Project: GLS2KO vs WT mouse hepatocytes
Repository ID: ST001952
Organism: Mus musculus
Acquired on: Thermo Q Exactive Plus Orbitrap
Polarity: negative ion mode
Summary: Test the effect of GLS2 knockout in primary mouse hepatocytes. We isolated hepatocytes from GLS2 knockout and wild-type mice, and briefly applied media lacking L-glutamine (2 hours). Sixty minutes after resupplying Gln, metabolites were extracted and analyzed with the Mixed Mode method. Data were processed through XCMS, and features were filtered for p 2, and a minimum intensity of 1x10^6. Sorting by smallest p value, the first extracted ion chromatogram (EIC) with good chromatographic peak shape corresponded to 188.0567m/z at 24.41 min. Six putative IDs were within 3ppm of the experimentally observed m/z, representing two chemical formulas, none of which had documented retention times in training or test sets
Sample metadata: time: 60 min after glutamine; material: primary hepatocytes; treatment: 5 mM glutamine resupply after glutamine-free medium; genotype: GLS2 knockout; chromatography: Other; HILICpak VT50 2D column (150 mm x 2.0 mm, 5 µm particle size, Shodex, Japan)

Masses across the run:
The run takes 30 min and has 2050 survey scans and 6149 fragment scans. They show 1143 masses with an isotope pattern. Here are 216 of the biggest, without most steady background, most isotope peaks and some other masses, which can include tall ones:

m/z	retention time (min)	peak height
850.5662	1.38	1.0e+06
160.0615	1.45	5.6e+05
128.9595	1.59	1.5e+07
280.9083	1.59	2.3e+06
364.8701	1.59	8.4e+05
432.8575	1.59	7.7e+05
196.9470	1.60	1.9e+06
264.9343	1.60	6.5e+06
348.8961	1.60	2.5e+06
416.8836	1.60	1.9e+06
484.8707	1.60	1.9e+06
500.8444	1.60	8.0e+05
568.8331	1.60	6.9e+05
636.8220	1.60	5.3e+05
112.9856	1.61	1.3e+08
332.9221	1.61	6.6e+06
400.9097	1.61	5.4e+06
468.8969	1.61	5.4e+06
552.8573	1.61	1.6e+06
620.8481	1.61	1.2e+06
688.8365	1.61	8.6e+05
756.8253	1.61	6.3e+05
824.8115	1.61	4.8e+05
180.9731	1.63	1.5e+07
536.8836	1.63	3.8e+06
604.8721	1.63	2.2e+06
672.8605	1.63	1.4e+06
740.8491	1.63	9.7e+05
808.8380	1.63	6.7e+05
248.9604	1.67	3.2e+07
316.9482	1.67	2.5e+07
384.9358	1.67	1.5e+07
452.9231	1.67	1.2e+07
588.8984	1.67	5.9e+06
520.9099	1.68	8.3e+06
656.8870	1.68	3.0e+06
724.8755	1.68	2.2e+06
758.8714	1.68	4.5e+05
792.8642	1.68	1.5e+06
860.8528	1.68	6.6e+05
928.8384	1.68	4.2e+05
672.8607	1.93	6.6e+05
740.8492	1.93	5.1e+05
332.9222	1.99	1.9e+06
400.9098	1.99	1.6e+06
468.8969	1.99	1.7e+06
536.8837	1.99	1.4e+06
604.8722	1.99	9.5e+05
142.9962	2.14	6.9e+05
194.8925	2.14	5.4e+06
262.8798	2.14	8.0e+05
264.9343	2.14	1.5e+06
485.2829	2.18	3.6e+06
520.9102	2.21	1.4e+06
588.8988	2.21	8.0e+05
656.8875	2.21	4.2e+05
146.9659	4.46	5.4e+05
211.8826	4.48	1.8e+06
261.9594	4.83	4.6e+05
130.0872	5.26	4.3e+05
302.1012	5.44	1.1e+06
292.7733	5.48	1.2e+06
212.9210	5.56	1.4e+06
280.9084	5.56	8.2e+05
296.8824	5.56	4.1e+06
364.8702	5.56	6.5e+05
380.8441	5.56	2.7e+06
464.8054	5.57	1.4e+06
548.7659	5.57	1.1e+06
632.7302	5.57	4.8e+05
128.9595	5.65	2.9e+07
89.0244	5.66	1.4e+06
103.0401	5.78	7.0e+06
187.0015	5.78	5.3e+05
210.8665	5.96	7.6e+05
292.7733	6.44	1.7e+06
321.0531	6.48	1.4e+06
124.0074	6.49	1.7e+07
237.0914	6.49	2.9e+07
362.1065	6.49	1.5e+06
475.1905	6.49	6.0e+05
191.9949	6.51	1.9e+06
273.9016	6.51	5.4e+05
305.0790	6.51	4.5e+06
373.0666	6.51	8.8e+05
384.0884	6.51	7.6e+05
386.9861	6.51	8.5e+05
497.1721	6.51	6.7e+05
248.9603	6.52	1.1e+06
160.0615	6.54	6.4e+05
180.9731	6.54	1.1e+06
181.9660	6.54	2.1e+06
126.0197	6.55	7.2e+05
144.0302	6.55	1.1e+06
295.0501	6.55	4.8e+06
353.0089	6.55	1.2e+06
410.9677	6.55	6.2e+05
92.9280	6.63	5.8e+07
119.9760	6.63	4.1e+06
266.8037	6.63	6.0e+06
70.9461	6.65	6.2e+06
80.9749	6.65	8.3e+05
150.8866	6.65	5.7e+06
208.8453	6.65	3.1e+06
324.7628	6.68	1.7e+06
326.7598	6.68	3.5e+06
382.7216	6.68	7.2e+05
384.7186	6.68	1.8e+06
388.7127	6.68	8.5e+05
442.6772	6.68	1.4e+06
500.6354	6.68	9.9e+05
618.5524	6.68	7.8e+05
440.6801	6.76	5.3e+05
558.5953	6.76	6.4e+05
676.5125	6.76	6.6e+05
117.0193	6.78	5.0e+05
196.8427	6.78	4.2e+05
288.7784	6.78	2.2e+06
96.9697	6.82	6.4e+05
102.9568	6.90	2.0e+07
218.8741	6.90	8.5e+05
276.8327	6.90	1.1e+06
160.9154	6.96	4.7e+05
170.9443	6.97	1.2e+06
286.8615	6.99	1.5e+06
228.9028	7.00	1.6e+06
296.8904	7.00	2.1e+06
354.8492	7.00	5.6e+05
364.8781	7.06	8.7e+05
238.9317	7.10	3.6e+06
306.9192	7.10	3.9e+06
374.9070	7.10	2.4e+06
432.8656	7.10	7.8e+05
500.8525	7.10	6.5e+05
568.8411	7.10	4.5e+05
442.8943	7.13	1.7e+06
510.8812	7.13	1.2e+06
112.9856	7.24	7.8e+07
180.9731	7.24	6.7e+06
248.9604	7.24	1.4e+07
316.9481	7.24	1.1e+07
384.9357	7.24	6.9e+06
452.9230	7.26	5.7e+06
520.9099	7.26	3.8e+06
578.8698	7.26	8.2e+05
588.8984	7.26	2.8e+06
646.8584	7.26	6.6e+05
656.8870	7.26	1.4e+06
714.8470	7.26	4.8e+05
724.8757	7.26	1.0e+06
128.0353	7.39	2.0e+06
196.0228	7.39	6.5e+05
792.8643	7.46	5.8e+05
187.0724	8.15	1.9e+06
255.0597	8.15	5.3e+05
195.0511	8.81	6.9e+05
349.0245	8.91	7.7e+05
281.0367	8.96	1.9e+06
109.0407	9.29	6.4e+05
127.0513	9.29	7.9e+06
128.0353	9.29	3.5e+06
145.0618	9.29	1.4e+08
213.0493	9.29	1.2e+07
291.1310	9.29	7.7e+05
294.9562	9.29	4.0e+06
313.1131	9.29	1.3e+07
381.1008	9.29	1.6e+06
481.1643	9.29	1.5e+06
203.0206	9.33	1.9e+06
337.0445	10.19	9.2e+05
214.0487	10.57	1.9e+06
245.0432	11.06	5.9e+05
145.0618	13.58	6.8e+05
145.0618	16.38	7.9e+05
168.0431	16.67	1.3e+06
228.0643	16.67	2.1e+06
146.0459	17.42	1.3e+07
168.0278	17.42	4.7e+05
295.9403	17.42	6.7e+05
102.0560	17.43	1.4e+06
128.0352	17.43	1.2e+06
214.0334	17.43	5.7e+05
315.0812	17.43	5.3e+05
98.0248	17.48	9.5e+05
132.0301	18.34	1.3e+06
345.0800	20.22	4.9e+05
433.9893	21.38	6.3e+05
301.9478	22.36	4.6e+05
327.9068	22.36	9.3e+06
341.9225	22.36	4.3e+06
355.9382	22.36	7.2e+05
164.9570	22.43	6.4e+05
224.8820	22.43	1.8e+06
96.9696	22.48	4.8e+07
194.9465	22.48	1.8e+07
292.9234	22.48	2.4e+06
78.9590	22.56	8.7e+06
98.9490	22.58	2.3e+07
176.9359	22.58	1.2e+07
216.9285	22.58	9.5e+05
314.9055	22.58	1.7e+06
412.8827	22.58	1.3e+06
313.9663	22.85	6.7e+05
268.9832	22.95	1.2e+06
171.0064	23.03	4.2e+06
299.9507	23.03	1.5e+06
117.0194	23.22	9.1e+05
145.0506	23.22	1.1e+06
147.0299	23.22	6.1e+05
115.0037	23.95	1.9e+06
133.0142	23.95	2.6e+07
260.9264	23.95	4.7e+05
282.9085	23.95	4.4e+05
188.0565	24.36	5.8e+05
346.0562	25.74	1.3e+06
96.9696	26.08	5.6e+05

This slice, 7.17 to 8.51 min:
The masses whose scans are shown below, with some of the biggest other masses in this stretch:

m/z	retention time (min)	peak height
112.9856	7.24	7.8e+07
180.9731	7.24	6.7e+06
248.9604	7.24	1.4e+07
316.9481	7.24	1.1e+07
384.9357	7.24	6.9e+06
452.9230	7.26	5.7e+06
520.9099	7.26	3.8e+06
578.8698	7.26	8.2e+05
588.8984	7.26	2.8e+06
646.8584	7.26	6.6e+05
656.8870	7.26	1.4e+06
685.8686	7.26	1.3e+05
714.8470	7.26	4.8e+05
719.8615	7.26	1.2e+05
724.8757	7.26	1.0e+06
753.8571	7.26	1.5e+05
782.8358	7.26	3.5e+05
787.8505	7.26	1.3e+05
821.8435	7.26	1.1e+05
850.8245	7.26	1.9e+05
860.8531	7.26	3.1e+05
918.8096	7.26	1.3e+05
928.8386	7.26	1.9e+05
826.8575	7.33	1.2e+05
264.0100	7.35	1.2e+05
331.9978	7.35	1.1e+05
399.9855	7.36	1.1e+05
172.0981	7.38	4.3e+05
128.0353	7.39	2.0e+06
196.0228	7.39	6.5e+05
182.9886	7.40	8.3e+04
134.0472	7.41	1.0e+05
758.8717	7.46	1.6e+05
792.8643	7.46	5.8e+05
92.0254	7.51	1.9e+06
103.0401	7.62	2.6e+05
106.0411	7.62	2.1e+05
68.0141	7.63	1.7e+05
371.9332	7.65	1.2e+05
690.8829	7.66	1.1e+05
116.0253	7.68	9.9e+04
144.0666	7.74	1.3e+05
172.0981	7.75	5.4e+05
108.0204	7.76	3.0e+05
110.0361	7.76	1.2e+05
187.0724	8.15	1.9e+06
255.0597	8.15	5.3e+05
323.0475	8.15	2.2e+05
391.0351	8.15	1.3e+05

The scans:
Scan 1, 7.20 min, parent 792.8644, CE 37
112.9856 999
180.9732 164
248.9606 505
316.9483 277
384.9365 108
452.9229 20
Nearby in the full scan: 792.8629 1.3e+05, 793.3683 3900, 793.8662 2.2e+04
Likely salt cluster ion: C12H8O20F6Na9-. Confidence 0.64.

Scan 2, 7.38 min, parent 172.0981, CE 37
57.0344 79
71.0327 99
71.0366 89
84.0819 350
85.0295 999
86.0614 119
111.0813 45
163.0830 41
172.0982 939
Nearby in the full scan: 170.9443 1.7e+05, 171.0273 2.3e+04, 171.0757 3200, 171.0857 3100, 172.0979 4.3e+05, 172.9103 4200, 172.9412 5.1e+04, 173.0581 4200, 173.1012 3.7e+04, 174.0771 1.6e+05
Likely formula C8H15NO3 ([M-H]-, ion C8H14NO3-). Confidence 0.98.
Chance of each structure for C8H15NO3 [M-H]-:
0.32 CC(C)(C(=O)O)N1CCOCC1
0.68 not listed
Peak formulas, by exact mass:
57.0344 C3H5O- (loss of C5H9NO2)
84.0819 C5H10N- (loss of C3H4O3)
85.0295 C4H5O2- (loss of C4H9NO)
86.0614 C4H8NO- (loss of C4H6O2)
111.0813 C7H11O- (loss of CH3NO2)
172.0982 C8H14NO3- (precursor)

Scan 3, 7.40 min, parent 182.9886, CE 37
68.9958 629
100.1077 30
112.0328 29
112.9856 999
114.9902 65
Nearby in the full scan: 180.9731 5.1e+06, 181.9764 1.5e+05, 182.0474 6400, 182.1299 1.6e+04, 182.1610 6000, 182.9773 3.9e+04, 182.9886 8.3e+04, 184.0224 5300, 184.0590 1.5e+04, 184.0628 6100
The ion is C3HF6O2-. Confidence 0.99. Class: Organooxygen compounds.
Peak formulas, by exact mass:
68.9958 CF3- (loss of C2HF3O2)
112.9856 C2F3O2- (loss of CHF3)

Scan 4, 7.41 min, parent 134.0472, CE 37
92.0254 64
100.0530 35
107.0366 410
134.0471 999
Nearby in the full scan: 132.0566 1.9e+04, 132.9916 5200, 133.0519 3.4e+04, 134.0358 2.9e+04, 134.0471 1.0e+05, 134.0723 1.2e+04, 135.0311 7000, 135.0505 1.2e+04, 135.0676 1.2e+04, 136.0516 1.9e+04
The ion is C5H4N5-. Confidence 1.00.
Peak formulas, by exact mass:
92.0254 C4H2N3- (loss of CH2N2)
107.0366 C4H3N4- (loss of HCN)
134.0471 C5H4N5- (precursor)

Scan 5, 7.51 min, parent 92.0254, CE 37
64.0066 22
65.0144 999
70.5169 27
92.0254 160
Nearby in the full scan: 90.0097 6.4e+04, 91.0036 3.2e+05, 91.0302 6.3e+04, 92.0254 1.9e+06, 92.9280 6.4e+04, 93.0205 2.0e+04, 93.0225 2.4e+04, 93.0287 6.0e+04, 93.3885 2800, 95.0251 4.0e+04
Likely formula C4H3N3 ([M-H]-, ion C4H2N3-). Confidence 0.99. Class: Organonitrogen compounds.
Chance of each structure for C4H3N3 [M-H]-:
0.29 2-(aminomethylidene)propanedinitrile, N#CC(C#N)=CN
0.05 2-aminobut-2-enedinitrile, N#CC=C(N)C#N
0.04 1H-pyrazole-4-carbonitrile, N#Cc1cn[nH]c1
0.62 not listed
Peak formulas, by exact mass:
65.0144 C3HN2- (loss of HCN)
92.0254 C4H2N3- (precursor)

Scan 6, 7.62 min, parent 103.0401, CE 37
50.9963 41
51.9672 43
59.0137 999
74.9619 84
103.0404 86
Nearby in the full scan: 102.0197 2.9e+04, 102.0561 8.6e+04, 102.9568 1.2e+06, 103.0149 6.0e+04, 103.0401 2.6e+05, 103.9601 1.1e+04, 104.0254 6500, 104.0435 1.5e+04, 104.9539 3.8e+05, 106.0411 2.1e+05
The ion is C4H7O3-. Confidence 1.00.
Peak formulas, by exact mass:
59.0137 C2H3O2- (loss of C2H4O)
103.0404 C4H7O3- (precursor)

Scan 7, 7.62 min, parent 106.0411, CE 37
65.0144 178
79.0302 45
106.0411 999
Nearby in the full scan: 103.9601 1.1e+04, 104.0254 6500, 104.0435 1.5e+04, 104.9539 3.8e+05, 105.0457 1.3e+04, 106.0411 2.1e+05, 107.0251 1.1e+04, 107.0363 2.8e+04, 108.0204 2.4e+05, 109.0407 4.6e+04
Likely formula C5H5N3 ([M-H]-, ion C5H4N3-). Confidence 0.99.
Peak formulas, by exact mass:
65.0144 C3HN2- (loss of C2H3N)
79.0302 C4H3N2- (loss of HCN)
106.0411 C5H4N3- (precursor)

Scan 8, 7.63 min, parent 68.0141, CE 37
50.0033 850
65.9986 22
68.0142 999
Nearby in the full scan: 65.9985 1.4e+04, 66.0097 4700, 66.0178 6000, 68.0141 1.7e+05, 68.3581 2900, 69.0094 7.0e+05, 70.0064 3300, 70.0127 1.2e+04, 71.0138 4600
The ion is C3H2NO-. Another ion of the same compound would help confirm this. Confidence 0.98.
Peak formulas, by exact mass:
50.0033 C3N- (loss of H2O)
68.0142 C3H2NO- (precursor)

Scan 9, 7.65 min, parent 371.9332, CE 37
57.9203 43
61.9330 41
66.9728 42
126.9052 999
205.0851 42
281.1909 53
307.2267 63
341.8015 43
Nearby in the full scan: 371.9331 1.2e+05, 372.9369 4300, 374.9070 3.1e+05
Reads as inorganic or metal-containing ion. Confidence 0.65.

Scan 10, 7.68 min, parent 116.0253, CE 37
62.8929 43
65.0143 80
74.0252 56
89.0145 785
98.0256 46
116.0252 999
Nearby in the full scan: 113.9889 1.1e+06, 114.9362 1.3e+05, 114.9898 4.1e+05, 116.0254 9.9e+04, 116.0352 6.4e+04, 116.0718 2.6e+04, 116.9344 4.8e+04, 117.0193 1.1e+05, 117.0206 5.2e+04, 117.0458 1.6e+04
Mass differences fit HCN to 89.0145.

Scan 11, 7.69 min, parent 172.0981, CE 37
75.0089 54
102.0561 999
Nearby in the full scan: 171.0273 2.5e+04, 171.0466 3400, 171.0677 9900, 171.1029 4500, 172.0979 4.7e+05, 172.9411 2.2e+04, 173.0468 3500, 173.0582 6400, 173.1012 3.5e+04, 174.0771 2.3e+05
Likely formula C8H15NO3 ([M-H]-, ion C8H14NO3-). Confidence 0.98. Class: Carboxylic acids and derivatives.
Peak formulas, by exact mass:
75.0089 C2H3O3- (loss of C6H11N)
102.0561 C4H8NO2- (loss of C4H6O)

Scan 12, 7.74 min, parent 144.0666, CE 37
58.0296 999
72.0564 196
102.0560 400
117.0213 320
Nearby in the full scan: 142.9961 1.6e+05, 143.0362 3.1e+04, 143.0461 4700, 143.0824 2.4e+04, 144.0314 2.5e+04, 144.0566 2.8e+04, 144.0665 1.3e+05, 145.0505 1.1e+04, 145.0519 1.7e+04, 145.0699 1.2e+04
Likely formula C6H11NO3 ([M-H]-, ion C6H10NO3-). Confidence 0.99. Class: Carboxylic acids and derivatives.
Chance of each structure for C6H11NO3 [M-H]-:
0.31 4-acetamidobutanoate, CC(=O)NCCCC(=O)O
0.12 3-acetamidobutanoic acid, CC(=O)NC(C)CC(=O)O
0.06 2-acetamidobutanoic acid, CCC(NC(C)=O)C(=O)O
0.51 not listed
Peak formulas, by exact mass:
58.0296 C2H4NO- (loss of C4H6O2)
102.0560 C4H8NO2- (loss of C2H2O)

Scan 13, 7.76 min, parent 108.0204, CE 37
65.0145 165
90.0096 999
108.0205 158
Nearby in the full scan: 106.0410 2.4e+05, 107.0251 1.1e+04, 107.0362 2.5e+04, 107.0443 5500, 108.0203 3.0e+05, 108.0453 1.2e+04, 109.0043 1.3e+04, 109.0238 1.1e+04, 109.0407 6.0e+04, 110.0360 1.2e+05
Likely formula C4H3N3O ([M-H]-, ion C4H2N3O-). Confidence 0.98.
Chance of each structure for C4H3N3O [M-H]-:
0.20 2-[amino(hydroxy)methylidene]propanedinitrile, N#CC(C#N)=C(N)O
0.11 N#CCC(C#N)=NO (in silico)
0.07 2-[(hydroxyamino)methylidene]propanedinitrile, N#CC(C#N)=CNO
0.62 not listed
Peak formulas, by exact mass:
65.0145 C3HN2- (loss of HNCO)
90.0096 C4N3- (loss of H2O)
108.0205 C4H2N3O- (precursor)

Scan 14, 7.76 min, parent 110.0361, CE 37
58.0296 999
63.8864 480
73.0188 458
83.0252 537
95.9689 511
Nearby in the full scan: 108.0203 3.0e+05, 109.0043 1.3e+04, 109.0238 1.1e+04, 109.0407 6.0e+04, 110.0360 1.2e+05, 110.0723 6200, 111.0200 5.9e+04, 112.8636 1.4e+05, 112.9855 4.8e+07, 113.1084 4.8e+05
Likely formula C4H5N3O ([M-H]-, ion C4H4N3O-).

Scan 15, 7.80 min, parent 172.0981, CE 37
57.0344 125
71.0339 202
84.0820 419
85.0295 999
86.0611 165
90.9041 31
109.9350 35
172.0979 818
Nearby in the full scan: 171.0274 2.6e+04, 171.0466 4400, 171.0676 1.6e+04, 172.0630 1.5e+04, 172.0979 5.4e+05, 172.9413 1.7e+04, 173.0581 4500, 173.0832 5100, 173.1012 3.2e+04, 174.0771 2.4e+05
Likely formula C8H15NO3 ([M-H]-, ion C8H14NO3-). Confidence 0.98.
Chance of each structure for C8H15NO3 [M-H]-:
0.33 CC(C)(C(=O)O)N1CCOCC1
0.67 not listed
Peak formulas, by exact mass:
57.0344 C3H5O- (loss of C5H9NO2)
84.0820 C5H10N- (loss of C3H4O3)
85.0295 C4H5O2- (loss of C4H9NO)
86.0611 C4H8NO- (loss of C4H6O2)
172.0979 C8H14NO3- (precursor)

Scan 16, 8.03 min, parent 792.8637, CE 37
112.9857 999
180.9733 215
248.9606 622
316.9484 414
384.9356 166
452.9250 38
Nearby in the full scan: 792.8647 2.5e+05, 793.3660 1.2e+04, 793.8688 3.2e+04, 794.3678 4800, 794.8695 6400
Likely salt cluster ion: C12H8O20F6Na9-. Confidence 0.64.

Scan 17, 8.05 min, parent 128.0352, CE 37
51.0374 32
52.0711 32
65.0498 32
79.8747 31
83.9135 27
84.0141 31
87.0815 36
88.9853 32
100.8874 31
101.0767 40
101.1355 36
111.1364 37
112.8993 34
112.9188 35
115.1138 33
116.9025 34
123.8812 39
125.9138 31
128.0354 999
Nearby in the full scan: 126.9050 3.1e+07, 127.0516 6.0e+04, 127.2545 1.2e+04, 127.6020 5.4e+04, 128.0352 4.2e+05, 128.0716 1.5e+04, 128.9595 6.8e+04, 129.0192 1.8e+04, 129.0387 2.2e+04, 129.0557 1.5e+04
Best ion formula, uncertain: C5H6NO3-.

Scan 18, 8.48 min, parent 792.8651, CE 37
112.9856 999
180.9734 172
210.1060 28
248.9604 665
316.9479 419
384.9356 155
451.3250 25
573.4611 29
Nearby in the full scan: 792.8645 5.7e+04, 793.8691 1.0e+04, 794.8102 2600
Likely salt cluster ion: C12H8O20F6Na9-. Confidence 0.64.

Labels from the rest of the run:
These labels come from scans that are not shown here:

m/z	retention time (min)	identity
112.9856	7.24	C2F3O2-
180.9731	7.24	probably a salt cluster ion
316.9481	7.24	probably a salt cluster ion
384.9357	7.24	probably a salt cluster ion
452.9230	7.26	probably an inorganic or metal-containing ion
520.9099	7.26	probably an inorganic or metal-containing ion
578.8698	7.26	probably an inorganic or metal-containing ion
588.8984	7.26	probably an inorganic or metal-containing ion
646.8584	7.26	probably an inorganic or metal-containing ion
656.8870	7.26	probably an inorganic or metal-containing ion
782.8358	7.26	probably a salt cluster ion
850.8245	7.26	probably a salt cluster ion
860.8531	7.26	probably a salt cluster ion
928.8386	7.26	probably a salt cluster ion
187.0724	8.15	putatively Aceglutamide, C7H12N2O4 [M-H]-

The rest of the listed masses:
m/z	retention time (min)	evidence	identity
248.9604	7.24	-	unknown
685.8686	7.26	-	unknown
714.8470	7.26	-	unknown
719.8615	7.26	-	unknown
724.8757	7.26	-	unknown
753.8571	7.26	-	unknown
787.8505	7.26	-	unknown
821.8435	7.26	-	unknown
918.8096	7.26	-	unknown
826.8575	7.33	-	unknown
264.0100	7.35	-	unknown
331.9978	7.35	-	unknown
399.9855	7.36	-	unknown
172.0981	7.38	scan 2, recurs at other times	probably C8H15NO3 [M-H]- (perhaps background, or a peak's tail)
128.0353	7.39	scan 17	tentatively C5H6NO3-
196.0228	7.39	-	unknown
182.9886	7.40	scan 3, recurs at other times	C3HF6O2- (perhaps background, or a peak's tail)
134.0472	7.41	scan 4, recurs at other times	C5H4N5- (perhaps background, or a peak's tail)
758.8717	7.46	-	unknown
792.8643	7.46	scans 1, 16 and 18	probably a salt cluster ion
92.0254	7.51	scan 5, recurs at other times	probably C4H3N3 [M-H]- (perhaps background, or a peak's tail)
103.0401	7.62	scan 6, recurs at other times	C4H7O3- (perhaps background, or a peak's tail)
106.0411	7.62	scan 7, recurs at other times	probably C5H5N3 [M-H]- (perhaps background, or a peak's tail)
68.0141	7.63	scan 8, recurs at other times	probably C3H2NO- (perhaps background, or a peak's tail)
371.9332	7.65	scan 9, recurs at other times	probably an inorganic or metal-containing ion (perhaps background, or a peak's tail)
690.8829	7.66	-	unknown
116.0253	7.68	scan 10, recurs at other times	unknown (perhaps background, or a peak's tail)
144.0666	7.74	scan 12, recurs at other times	probably C6H11NO3 [M-H]- (perhaps background, or a peak's tail)
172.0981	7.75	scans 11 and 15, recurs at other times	probably C8H15NO3 [M-H]- (perhaps background, or a peak's tail)
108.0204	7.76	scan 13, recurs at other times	probably C4H3N3O [M-H]- (perhaps background, or a peak's tail)
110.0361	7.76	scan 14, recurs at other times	probably C4H5N3O [M-H]- (perhaps background, or a peak's tail)
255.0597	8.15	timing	probably [M-H+HCOONa]- of the molecule that gives 187.0724 (putatively Aceglutamide)
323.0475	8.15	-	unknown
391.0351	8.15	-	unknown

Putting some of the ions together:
- At 8.15 min, 2 masses probably come from one molecule, putatively Aceglutamide (C7H12N2O4): 187.0724 [M-H]- and 255.0597 [M-H+HCOONa]-.